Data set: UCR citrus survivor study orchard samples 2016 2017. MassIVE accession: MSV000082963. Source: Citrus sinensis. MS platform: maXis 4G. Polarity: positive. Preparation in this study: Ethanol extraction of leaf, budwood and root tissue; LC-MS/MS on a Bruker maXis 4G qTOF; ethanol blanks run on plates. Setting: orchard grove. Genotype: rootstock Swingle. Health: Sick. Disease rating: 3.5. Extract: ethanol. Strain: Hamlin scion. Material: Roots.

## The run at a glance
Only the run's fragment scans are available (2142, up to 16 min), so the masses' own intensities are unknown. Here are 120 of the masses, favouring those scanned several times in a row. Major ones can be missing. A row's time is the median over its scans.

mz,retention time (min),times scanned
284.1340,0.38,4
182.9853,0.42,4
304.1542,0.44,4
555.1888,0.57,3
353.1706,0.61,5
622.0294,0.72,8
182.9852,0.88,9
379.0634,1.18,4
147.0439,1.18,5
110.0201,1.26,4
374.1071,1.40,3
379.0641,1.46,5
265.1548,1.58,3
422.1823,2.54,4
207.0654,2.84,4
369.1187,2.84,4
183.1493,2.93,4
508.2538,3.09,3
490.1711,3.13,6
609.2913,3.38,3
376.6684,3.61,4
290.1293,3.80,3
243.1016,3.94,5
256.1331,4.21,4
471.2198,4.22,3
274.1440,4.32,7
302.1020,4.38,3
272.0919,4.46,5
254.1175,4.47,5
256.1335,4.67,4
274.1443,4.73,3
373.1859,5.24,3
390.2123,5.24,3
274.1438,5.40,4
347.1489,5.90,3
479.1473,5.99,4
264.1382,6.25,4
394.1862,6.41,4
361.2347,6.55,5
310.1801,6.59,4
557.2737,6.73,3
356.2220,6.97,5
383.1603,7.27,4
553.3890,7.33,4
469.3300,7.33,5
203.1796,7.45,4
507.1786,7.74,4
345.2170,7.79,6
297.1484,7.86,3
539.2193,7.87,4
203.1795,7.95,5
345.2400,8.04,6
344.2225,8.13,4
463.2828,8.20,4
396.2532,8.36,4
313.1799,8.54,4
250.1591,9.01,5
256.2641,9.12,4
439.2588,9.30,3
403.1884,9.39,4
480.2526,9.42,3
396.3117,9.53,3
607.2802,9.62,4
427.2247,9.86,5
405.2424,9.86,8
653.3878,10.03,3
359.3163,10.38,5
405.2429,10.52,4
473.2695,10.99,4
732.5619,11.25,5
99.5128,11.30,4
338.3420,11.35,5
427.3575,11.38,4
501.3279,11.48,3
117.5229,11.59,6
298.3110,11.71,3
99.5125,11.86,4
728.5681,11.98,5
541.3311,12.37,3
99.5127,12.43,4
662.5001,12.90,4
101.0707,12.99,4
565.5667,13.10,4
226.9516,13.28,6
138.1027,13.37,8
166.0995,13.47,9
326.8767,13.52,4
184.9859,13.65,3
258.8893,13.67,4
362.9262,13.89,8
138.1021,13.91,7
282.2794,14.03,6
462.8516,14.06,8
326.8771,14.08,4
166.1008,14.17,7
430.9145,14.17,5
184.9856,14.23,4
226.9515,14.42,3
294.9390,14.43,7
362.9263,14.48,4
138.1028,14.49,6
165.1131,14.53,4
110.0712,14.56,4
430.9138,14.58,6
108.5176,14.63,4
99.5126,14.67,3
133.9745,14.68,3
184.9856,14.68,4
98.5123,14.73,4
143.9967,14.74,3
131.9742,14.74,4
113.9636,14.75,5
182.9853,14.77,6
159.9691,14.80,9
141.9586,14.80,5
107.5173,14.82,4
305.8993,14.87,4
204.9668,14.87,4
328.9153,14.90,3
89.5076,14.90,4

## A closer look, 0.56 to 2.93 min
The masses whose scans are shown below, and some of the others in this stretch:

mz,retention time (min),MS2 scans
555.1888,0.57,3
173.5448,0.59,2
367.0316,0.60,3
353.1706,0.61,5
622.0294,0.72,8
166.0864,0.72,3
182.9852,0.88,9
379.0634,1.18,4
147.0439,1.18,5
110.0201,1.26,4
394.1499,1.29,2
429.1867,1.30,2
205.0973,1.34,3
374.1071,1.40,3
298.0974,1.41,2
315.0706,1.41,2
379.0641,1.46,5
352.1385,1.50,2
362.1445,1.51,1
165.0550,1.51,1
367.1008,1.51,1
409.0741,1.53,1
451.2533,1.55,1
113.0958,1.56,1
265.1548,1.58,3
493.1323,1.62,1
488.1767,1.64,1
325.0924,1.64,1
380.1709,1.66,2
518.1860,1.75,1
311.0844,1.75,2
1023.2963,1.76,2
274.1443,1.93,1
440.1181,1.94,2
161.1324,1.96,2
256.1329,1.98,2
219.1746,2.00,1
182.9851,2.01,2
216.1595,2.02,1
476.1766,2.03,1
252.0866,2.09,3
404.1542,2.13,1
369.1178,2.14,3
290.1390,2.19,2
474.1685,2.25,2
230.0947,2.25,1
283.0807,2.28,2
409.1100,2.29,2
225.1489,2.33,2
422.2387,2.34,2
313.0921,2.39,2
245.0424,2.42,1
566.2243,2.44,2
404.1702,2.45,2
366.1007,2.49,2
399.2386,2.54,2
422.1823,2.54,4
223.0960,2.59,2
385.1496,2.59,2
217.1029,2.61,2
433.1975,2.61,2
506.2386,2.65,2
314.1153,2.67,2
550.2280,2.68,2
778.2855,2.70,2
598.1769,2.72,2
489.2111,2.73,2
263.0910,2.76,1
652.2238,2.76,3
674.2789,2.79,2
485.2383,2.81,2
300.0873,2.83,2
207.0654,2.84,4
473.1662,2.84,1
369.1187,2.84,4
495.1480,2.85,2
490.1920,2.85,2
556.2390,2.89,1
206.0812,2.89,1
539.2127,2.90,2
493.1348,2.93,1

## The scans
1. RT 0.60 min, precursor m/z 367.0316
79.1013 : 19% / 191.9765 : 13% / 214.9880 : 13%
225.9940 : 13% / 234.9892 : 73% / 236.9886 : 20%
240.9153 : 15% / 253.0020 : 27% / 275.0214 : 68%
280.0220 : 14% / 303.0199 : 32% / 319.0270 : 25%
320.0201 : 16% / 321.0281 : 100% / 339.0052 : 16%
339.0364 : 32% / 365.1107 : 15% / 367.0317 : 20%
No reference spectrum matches. Candidate ion formulas, none certain: C11H12N4NaO7S+ 0.09. Losses from the precursor: CO to 339.0364, CH2O2 to 321.0281, CH4S to 319.0270, C5H8O4 to 234.9892.

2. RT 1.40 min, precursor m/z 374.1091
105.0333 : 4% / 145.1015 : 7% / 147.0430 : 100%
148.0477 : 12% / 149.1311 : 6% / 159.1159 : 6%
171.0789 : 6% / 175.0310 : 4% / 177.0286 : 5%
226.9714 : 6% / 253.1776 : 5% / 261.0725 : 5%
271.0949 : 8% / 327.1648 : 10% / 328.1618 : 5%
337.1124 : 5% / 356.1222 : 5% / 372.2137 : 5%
Likely Coumaroyl + C6H9O8, O=C(C=Cc1ccc(O)cc1)OC(C(=O)O)C(O)C(O)C(O)C(=O)O or a close isomer (C15H16O10, [M+NH4]+). A better scan would help confirm this.
Candidates for C15H16O10 [M+NH4]+, with the chance of each:
  0.41 Coumaroyl + C6H9O8, O=C(C=Cc1ccc(O)cc1)OC(C(=O)O)C(O)C(O)C(O)C(=O)O
  0.03 O=C(C=Cc1ccc(OC(=O)C(O)CO)cc1)OOC(=O)C(O)CO
  0.56 something else
Annotated peaks:
  159.1159 = C12H15+
  149.1311 = C11H17+
  147.0430 = C9H7O2+
  145.1015 = C11H13+
  105.0333 = C7H5O+

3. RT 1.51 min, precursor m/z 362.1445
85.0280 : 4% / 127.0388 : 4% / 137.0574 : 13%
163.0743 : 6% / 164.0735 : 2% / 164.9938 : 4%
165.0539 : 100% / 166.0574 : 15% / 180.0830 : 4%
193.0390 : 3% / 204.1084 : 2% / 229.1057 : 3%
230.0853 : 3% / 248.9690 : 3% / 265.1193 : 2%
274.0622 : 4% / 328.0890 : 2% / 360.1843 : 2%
Best ion formula, uncertain: C15H24NO9+. Another ion of the same compound would help confirm this.
Annotated peaks:
  165.0539 = C9H9O3+
  163.0743 = C10H11O2+

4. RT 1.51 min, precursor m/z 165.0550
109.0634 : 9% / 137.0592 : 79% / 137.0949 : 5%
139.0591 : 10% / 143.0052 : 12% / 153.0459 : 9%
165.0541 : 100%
Best ion formula, uncertain: C9H9O3+.
Annotated peaks:
  165.0541 = C9H9O3+ precursor
  137.0592 = C8H9O2+
  109.0634 = C7H9O+

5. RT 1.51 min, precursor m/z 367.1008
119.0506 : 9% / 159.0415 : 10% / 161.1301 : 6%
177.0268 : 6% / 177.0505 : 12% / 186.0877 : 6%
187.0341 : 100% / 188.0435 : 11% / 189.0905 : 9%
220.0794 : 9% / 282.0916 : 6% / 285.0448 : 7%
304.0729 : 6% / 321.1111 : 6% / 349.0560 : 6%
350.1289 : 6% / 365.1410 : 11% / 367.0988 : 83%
Best ion formula, uncertain: C15H20NaO9+. A better scan would help confirm this.

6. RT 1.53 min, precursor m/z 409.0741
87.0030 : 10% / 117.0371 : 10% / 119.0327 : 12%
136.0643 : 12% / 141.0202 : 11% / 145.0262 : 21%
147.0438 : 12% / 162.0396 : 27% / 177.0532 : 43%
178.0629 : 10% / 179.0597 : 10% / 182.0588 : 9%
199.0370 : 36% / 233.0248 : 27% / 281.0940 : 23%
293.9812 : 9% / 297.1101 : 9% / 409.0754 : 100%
Best ion formula, uncertain: C16H18NaO11+. A better scan would help confirm this.

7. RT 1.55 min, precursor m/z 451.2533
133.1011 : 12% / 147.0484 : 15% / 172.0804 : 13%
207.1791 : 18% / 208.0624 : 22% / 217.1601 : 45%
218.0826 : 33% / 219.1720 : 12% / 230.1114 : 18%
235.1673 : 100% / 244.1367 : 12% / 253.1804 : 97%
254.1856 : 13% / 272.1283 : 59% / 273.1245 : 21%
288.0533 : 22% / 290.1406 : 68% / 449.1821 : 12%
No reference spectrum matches. No confident formula. By mass alone: 133.1011 C10H13+.

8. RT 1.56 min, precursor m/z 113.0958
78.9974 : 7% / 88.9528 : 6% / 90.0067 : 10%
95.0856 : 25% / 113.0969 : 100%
Ion C7H13O+, likely [M+H]+ of C7H12O; structure open.
Candidates for C7H12O [M+H]+, with the chance of each:
  0.25 2-methylcyclohexanone, CC1CCCCC1=O
  0.05 5-Methyl-5-hexen-2-one, C=C(C)CCC(C)=O
  0.04 1,3-dimethylcyclopent-3-en-1-ol, CC1=CCC(C)(O)C1
  0.66 something else
Annotated peaks:
  113.0969 = C7H13O+ precursor
  95.0856 = C7H11+

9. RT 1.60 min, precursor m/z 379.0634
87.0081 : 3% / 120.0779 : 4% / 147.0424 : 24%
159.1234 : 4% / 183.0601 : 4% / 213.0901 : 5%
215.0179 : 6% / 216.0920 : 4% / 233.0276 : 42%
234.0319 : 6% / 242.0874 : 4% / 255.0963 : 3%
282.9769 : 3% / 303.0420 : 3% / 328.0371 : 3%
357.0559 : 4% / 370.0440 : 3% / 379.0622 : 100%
Appears at about the same time as scan 2, and together they fit one molecule, C15H16O10, as [M+NH4]+ there and [M+Na]+ here. The ion is then C15H16NaO10+.
Candidates for C15H16O10 [M+Na]+, with the chance of each:
  0.21 Coumaroyl + C6H9O8, O=C(C=Cc1ccc(O)cc1)OC(C(=O)O)C(O)C(O)C(O)C(=O)O
  0.79 something else
Annotated peaks:
  379.0622 = C15H16NaO10+ precursor
  147.0424 = C7H8NaO2+
  87.0081 = C3H3O3+

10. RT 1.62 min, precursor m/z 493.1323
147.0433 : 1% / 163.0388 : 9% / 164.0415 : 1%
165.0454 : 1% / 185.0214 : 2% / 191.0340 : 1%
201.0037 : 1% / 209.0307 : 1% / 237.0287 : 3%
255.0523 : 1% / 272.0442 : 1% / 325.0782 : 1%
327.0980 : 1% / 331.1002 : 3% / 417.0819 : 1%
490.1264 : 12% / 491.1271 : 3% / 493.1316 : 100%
The ion is C21H26NaO12+.

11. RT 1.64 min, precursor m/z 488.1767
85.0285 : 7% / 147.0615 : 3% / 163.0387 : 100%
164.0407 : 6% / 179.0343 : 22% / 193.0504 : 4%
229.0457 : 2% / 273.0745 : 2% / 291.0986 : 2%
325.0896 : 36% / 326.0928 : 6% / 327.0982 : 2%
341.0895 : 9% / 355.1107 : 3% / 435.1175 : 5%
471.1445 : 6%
Tentatively CC1OC(OCC2OC(Oc3ccc4ccc(=O)oc4c3)C(O)C(O)C2O)C(O)C(O)C1O or a related isomer (C21H26O12, [M+NH4]+). Likely class: Coumarins and derivatives.
Annotated peaks:
  325.0896 = C15H17O8+
  193.0504 = C10H9O4+
  179.0343 = C9H7O4+
  163.0387 = C9H7O3+
  85.0285 = C4H5O2+

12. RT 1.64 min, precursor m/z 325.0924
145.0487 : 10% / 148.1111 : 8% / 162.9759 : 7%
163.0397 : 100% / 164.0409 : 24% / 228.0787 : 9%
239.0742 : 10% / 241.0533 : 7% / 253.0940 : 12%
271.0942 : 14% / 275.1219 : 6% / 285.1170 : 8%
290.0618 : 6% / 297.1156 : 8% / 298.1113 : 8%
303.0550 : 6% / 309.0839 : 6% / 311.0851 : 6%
Best ion formula, uncertain: C15H17O8+.
Annotated peaks:
  163.0397 = C9H7O3+
  145.0487 = C6H9O4+

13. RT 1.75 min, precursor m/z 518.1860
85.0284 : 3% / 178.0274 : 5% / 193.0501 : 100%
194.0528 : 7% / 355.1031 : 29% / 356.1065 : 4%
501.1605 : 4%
Ion C22H32NO13+, likely [M+NH4]+ of C22H28O13; structure open. Likely class: Coumarins and derivatives.
Candidates for C22H28O13 [M+NH4]+, with the chance of each:
  0.19 COc1cc2ccc(=O)oc2cc1OC1OC(COC2OC(C)C(O)C(O)C2O)C(O)C(O)C1O
  0.03 COc1cc2oc(=O)ccc2cc1OC1OC(COC2OC(C)C(O)C(O)C2O)C(O)C(O)C1O (in silico)
  0.78 something else
Annotated peaks:
  501.1605 = C22H29O13+
  355.1031 = C16H19O9+
  193.0501 = C10H9O4+

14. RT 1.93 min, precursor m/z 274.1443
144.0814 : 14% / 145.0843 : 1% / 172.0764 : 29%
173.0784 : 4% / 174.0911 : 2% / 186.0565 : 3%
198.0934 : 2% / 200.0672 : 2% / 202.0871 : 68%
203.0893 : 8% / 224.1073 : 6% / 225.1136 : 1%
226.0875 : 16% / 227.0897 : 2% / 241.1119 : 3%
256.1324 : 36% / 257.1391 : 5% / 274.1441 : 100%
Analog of Ribalinine (Cn1c2c(c(=O)c3ccccc31)CC(O)C(C)(C)O2); mass difference +14.0157, +CH2. That gives C16H19NO3 ([M+H]+). The formula is firmer than the structure.
Annotated peaks:
  274.1441 = C16H20NO3+ precursor
  256.1324 = C16H18NO2+
  226.0875 = C14H12NO2+
  224.1073 = C15H14NO+
  202.0871 = C12H12NO2+
  174.0911 = C11H12NO+
  172.0764 = C11H10NO+
  144.0814 = C10H10N+

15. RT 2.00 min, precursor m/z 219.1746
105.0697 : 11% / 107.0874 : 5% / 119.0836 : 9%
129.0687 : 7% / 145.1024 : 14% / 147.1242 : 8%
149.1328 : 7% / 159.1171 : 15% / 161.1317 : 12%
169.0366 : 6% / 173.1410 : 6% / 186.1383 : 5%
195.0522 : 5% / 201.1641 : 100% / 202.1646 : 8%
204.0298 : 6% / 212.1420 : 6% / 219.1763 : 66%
The ion is C15H23O+.
Annotated peaks:
  219.1763 = C15H23O+ precursor
  201.1641 = C15H21+
  161.1317 = C12H17+
  159.1171 = C12H15+
  149.1328 = C11H17+
  145.1024 = C11H13+
  105.0697 = C8H9+

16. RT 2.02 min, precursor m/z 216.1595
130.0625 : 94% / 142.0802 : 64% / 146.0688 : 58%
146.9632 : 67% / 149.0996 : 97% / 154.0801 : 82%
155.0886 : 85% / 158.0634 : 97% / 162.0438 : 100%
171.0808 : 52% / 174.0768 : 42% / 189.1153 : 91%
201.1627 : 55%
Best ion formula, uncertain: C11H22NO3+. A better scan would help confirm this. Some main peaks are unassigned, so the spectrum may be mixed.

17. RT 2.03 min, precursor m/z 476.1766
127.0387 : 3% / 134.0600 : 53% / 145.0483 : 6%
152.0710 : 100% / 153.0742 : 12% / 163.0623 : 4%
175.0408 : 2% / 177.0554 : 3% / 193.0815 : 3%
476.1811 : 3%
The ion is C20H30NO12+.
Annotated peaks:
  476.1811 = C20H30NO12+ precursor
  152.0710 = C8H10NO2+
  145.0483 = C6H9O4+
  134.0600 = C8H8NO+

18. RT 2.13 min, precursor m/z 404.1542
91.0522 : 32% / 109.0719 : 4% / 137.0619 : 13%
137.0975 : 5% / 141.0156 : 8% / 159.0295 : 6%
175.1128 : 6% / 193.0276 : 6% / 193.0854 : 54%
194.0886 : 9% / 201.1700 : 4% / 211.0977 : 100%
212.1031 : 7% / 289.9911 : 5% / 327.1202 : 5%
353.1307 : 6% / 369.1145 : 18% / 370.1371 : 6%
The ion is C17H26NO10+. Likely class: Organooxygen compounds.
Annotated peaks:
  211.0977 = C11H15O4+
  193.0854 = C11H13O3+
  175.1128 = C12H15O+
  159.0295 = C6H7O5+
  137.0975 = C9H13O+

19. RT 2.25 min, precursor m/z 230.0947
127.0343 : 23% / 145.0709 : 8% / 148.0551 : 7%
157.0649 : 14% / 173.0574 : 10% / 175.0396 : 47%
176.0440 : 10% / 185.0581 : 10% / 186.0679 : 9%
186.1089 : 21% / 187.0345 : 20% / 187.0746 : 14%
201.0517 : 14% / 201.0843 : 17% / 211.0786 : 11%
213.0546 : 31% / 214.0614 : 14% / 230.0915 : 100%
The ion is C9H16N3O2S+. A better scan would help confirm this.

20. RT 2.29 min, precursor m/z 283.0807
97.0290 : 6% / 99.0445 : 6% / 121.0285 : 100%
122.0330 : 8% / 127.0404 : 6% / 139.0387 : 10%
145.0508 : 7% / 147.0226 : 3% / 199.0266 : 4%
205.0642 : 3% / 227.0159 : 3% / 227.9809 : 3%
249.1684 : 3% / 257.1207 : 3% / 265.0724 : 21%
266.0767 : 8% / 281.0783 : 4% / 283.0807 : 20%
The ion is C13H15O7+.
Annotated peaks:
  283.0807 = C13H15O7+ precursor
  265.0724 = C13H13O6+
  145.0508 = C6H9O4+
  139.0387 = C7H7O3+
  127.0404 = C6H7O3+
  121.0285 = C7H5O2+
  99.0445 = C5H7O2+
  97.0290 = C5H5O2+

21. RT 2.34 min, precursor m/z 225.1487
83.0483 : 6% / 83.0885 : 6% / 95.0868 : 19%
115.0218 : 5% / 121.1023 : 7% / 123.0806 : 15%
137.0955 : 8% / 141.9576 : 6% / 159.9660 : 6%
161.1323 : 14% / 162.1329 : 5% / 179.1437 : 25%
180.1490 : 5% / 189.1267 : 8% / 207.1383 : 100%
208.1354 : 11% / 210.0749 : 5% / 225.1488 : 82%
The ion is C13H21O3+. Possibly formed in the source.
Annotated peaks:
  225.1488 = C13H21O3+ precursor
  207.1383 = C13H19O2+
  189.1267 = C13H17O+
  179.1437 = C12H19O+
  161.1323 = C12H17+
  137.0955 = C9H13O+
  123.0806 = C8H11O+
  121.1023 = C9H13+
  95.0868 = C7H11+
  83.0483 = C5H7O+

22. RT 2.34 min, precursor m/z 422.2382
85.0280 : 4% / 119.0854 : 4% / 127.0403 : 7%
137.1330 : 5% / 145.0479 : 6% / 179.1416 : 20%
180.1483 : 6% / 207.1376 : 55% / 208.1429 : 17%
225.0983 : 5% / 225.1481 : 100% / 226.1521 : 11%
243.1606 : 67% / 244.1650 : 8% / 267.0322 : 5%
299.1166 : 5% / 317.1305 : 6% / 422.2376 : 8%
Ion C19H36NO9+, likely [M+NH4]+ of C19H32O9; structure open.
Annotated peaks:
  422.2376 = C19H36NO9+ precursor
  243.1606 = C13H23O4+
  225.1481 = C13H21O3+
  225.0983 = C8H17O7+
  207.1376 = C13H19O2+
  179.1416 = C12H19O+
  137.1330 = C10H17+
  127.0403 = C6H7O3+
  119.0854 = C9H11+
  85.0280 = C4H5O2+

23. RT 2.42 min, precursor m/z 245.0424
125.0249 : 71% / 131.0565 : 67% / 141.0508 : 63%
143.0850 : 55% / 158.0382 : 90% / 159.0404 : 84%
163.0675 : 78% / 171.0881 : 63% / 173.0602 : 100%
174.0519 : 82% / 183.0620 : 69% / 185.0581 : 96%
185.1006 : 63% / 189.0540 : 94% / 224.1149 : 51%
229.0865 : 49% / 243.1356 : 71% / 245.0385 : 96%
Best ion formula, uncertain: C11H10NaO5+. Another ion of the same compound would help confirm this.

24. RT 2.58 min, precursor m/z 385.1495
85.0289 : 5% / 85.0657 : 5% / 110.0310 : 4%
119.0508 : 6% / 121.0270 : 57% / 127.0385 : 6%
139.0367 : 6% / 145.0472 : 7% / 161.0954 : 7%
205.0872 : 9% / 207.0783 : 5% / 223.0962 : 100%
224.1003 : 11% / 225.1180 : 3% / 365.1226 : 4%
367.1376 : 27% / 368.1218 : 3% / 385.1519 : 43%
The ion is C18H25O9+.
Annotated peaks:
  385.1519 = C18H25O9+ precursor
  367.1376 = C18H23O8+
  223.0962 = C12H15O4+
  205.0872 = C12H13O3+
  161.0954 = C11H13O+
  127.0385 = C6H7O3+
  121.0270 = C7H5O2+
  85.0657 = C5H9O+
  85.0289 = C4H5O2+

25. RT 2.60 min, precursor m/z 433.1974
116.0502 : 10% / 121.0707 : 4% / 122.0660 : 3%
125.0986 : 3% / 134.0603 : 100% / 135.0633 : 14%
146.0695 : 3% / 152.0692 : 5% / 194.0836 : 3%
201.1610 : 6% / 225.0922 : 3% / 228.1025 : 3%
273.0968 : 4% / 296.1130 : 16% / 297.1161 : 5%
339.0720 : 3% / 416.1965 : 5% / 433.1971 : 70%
Ion C22H29N2O7+, likely [M+H]+ of C22H28N2O7; structure open. Likely class: Benzene and substituted derivatives.
Candidates for C22H28N2O7 [M+H]+, with the chance of each:
  0.19 CNc1ccccc1C(=O)OCC1OC(Oc2ccc(CCN)cc2)C(O)C(O)C1O (in silico)
  0.81 something else
Annotated peaks:
  433.1971 = C22H29N2O7+ precursor
  296.1130 = C14H18NO6+
  273.0968 = C12H17O7+
  201.1610 = C10H21N2O2+
  134.0603 = C8H8NO+
  116.0502 = C8H6N+

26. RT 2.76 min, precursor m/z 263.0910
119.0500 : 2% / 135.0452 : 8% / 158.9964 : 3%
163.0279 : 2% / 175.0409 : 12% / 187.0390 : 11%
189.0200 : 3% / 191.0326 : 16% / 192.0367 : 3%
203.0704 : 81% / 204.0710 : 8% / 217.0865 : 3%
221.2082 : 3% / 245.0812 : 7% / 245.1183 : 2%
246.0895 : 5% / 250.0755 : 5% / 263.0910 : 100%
Ion C14H15O5+, likely [M+H]+ of C14H14O5; structure open. Likely class: Coumarins and derivatives.
Annotated peaks:
  263.0910 = C14H15O5+ precursor
  245.0812 = C14H13O4+
  203.0704 = C12H11O3+
  191.0326 = C10H7O4+
  187.0390 = C11H7O3+
  135.0452 = C8H7O2+

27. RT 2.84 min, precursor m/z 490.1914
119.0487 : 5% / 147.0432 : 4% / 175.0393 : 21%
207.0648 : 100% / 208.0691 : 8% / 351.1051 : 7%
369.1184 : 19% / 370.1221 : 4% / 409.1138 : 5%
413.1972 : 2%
Ion C21H32NO12+, likely [M+NH4]+ of C21H28O12; structure open. Likely class: Cinnamic acids and derivatives.
Candidates for C21H28O12 [M+NH4]+, with the chance of each:
  0.43 COc1cc(C=CC(=O)OCC2OC(OC(C)(C)C(=O)O)C(O)C(O)C2O)cc(OC)c1O
  0.57 something else
Annotated peaks:
  409.1138 = C19H21O10+
  369.1184 = C17H21O9+
  207.0648 = C11H11O4+
  175.0393 = C10H7O3+
  147.0432 = C9H7O2+
  119.0487 = C8H7O+

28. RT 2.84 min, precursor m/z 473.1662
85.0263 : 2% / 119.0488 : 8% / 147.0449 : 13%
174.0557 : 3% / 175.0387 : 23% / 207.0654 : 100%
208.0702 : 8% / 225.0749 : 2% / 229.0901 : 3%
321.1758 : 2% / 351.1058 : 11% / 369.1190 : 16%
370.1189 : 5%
Elutes with scan 27, and the two masses fit one molecule, C21H28O12, as [M+NH4]+ there and [M+H]+ here. Tentatively COc1cc(C=CC(=O)OCC2OC(OC(C)(C)C(=O)O)C(O)C(O)C2O)cc(OC)c1O or a related isomer (C21H28O12, [M+H]+). Likely class: Cinnamic acids and derivatives.
Annotated peaks:
  369.1190 = C17H21O9+
  351.1058 = C17H19O8+
  207.0654 = C11H11O4+
  175.0387 = C10H7O3+
  147.0449 = C9H7O2+
  119.0488 = C8H7O+

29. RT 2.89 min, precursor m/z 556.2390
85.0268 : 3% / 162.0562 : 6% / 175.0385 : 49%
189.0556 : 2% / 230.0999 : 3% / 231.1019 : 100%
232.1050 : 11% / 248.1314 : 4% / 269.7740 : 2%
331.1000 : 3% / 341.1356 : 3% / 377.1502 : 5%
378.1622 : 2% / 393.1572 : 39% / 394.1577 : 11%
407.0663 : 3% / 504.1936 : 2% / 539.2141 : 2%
The ion is C26H38NO12+. Likely class: Coumarins and derivatives.
Annotated peaks:
  231.1019 = C14H15O3+
  175.0385 = C10H7O3+
  162.0562 = C9H8NO2+

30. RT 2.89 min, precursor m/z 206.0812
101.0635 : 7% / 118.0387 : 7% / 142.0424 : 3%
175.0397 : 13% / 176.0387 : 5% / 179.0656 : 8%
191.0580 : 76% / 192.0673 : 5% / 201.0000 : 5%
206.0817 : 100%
Ion C11H12NO3+, likely [M+H]+ of C11H11NO3; structure open.
Annotated peaks:
  206.0817 = C11H12NO3+ precursor
  192.0673 = C10H10NO3+
  175.0397 = C10H7O3+

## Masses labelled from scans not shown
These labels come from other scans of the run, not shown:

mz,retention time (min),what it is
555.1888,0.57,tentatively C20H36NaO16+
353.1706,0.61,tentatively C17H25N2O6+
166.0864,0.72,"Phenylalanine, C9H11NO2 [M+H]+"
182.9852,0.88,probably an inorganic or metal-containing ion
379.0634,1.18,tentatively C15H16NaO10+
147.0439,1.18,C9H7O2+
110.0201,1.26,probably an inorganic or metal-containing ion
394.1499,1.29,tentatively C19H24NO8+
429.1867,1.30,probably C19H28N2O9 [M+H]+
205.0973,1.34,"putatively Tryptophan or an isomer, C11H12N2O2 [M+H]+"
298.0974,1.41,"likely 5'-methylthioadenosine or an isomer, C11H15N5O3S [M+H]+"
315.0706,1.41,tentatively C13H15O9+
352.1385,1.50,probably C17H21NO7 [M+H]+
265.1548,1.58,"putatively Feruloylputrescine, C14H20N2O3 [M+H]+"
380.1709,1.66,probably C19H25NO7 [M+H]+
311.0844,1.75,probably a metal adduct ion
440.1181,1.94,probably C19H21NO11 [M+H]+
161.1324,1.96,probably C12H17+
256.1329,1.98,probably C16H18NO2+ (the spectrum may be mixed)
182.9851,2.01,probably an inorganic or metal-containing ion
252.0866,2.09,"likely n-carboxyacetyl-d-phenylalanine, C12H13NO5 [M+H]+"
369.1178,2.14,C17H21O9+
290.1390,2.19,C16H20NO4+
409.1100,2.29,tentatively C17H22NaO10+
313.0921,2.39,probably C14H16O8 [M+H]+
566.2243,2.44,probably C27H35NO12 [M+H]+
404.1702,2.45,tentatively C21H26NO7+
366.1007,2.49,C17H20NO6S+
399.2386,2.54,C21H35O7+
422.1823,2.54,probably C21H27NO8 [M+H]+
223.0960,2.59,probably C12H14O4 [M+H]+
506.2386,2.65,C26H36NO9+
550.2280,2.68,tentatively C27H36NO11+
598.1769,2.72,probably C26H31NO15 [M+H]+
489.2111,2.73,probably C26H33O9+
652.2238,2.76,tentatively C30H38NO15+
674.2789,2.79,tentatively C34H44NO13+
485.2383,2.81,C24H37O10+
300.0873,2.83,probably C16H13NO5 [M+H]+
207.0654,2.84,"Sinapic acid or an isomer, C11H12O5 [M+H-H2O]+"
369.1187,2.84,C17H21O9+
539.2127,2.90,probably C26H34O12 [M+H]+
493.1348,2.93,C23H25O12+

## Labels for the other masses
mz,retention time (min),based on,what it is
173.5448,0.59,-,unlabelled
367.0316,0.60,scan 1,unlabelled
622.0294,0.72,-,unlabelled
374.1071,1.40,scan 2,"likely Coumaroyl + C6H9O8 or an isomer, C15H16O10 [M+NH4]+"
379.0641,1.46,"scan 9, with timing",probably [M+Na]+ of the molecule that gives 374.1071 (likely Coumaroyl + C6H9O8 or an isomer)
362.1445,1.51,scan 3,tentatively C15H24NO9+
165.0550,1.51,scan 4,tentatively C9H9O3+
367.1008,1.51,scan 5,tentatively C15H20NaO9+
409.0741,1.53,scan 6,tentatively C16H18NaO11+
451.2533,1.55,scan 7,unlabelled
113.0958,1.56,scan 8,probably C7H12O [M+H]+
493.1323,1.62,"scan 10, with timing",probably [M+Na]+ of the molecule that gives 488.1767 (C21H26O12)
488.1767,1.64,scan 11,"tentatively CC1OC(OCC2OC(Oc3ccc4ccc(=O)oc4c3)C(O)C(O)C2O)C(O)C(O)C1O or an isomer, C21H26O12 [M+NH4]+"
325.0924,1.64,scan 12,tentatively C15H17O8+
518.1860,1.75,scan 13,probably C22H28O13 [M+NH4]+
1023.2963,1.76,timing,probably [2M+Na]+ of the molecule that gives 518.1860 (C22H28O13)
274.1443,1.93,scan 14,probably C16H19NO3 [M+H]+
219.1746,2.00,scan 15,C15H23O+
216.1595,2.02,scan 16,tentatively C11H22NO3+ (the spectrum may be mixed)
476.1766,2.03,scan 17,C20H30NO12+
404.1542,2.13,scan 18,C17H26NO10+
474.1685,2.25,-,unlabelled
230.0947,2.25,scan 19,probably C9H16N3O2S+
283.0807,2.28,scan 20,C13H15O7+
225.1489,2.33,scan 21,C13H21O3+
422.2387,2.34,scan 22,probably C19H32O9 [M+NH4]+
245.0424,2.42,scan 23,tentatively C11H10NaO5+
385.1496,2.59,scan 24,C18H25O9+
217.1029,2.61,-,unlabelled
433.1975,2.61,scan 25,probably C22H28N2O7 [M+H]+
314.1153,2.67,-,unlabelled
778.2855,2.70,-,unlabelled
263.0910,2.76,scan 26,probably C14H14O5 [M+H]+
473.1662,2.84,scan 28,"tentatively COc1cc(C=CC(=O)OCC2OC(OC(C)(C)C(=O)O)C(O)C(O)C2O)cc(OC)c1O or an isomer, C21H28O12 [M+H]+"
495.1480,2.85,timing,probably [M+Na]+ of the molecule that gives 473.1662 (C21H28O12)
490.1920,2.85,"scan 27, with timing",probably [M+NH4]+ of the molecule that gives 473.1662 (C21H28O12)
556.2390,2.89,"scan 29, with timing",probably [M+NH4]+ of the molecule that gives 539.2127 (C26H34O12)
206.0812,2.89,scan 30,probably C11H11NO3 [M+H]+

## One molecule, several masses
- At 1.40 min, 2 masses probably come from one molecule, likely Coumaroyl + C6H9O8 or an isomer (C15H16O10): 374.1071 [M+NH4]+ and 379.0641 [M+Na]+.
- At 1.64 min, 2 masses probably come from one molecule, tentatively CC1OC(OCC2OC(Oc3ccc4ccc(=O)oc4c3)C(O)C(O)C2O)C(O)C(O)C1O or an isomer (C21H26O12): 488.1767 [M+NH4]+ and 493.1323 [M+Na]+.
- At 1.75 min, 2 masses probably come from one molecule, C22H28O13: 518.1860 [M+NH4]+ and 1023.2963 [2M+Na]+.
- At 2.84 min, 3 masses probably come from one molecule, tentatively COc1cc(C=CC(=O)OCC2OC(OC(C)(C)C(=O)O)C(O)C(O)C2O)cc(OC)c1O or an isomer (C21H28O12): 473.1662 [M+H]+, 495.1480 [M+Na]+ and 490.1920 [M+NH4]+.
- At 2.90 min, 2 masses probably come from one molecule, C26H34O12: 539.2127 [M+H]+ and 556.2390 [M+NH4]+.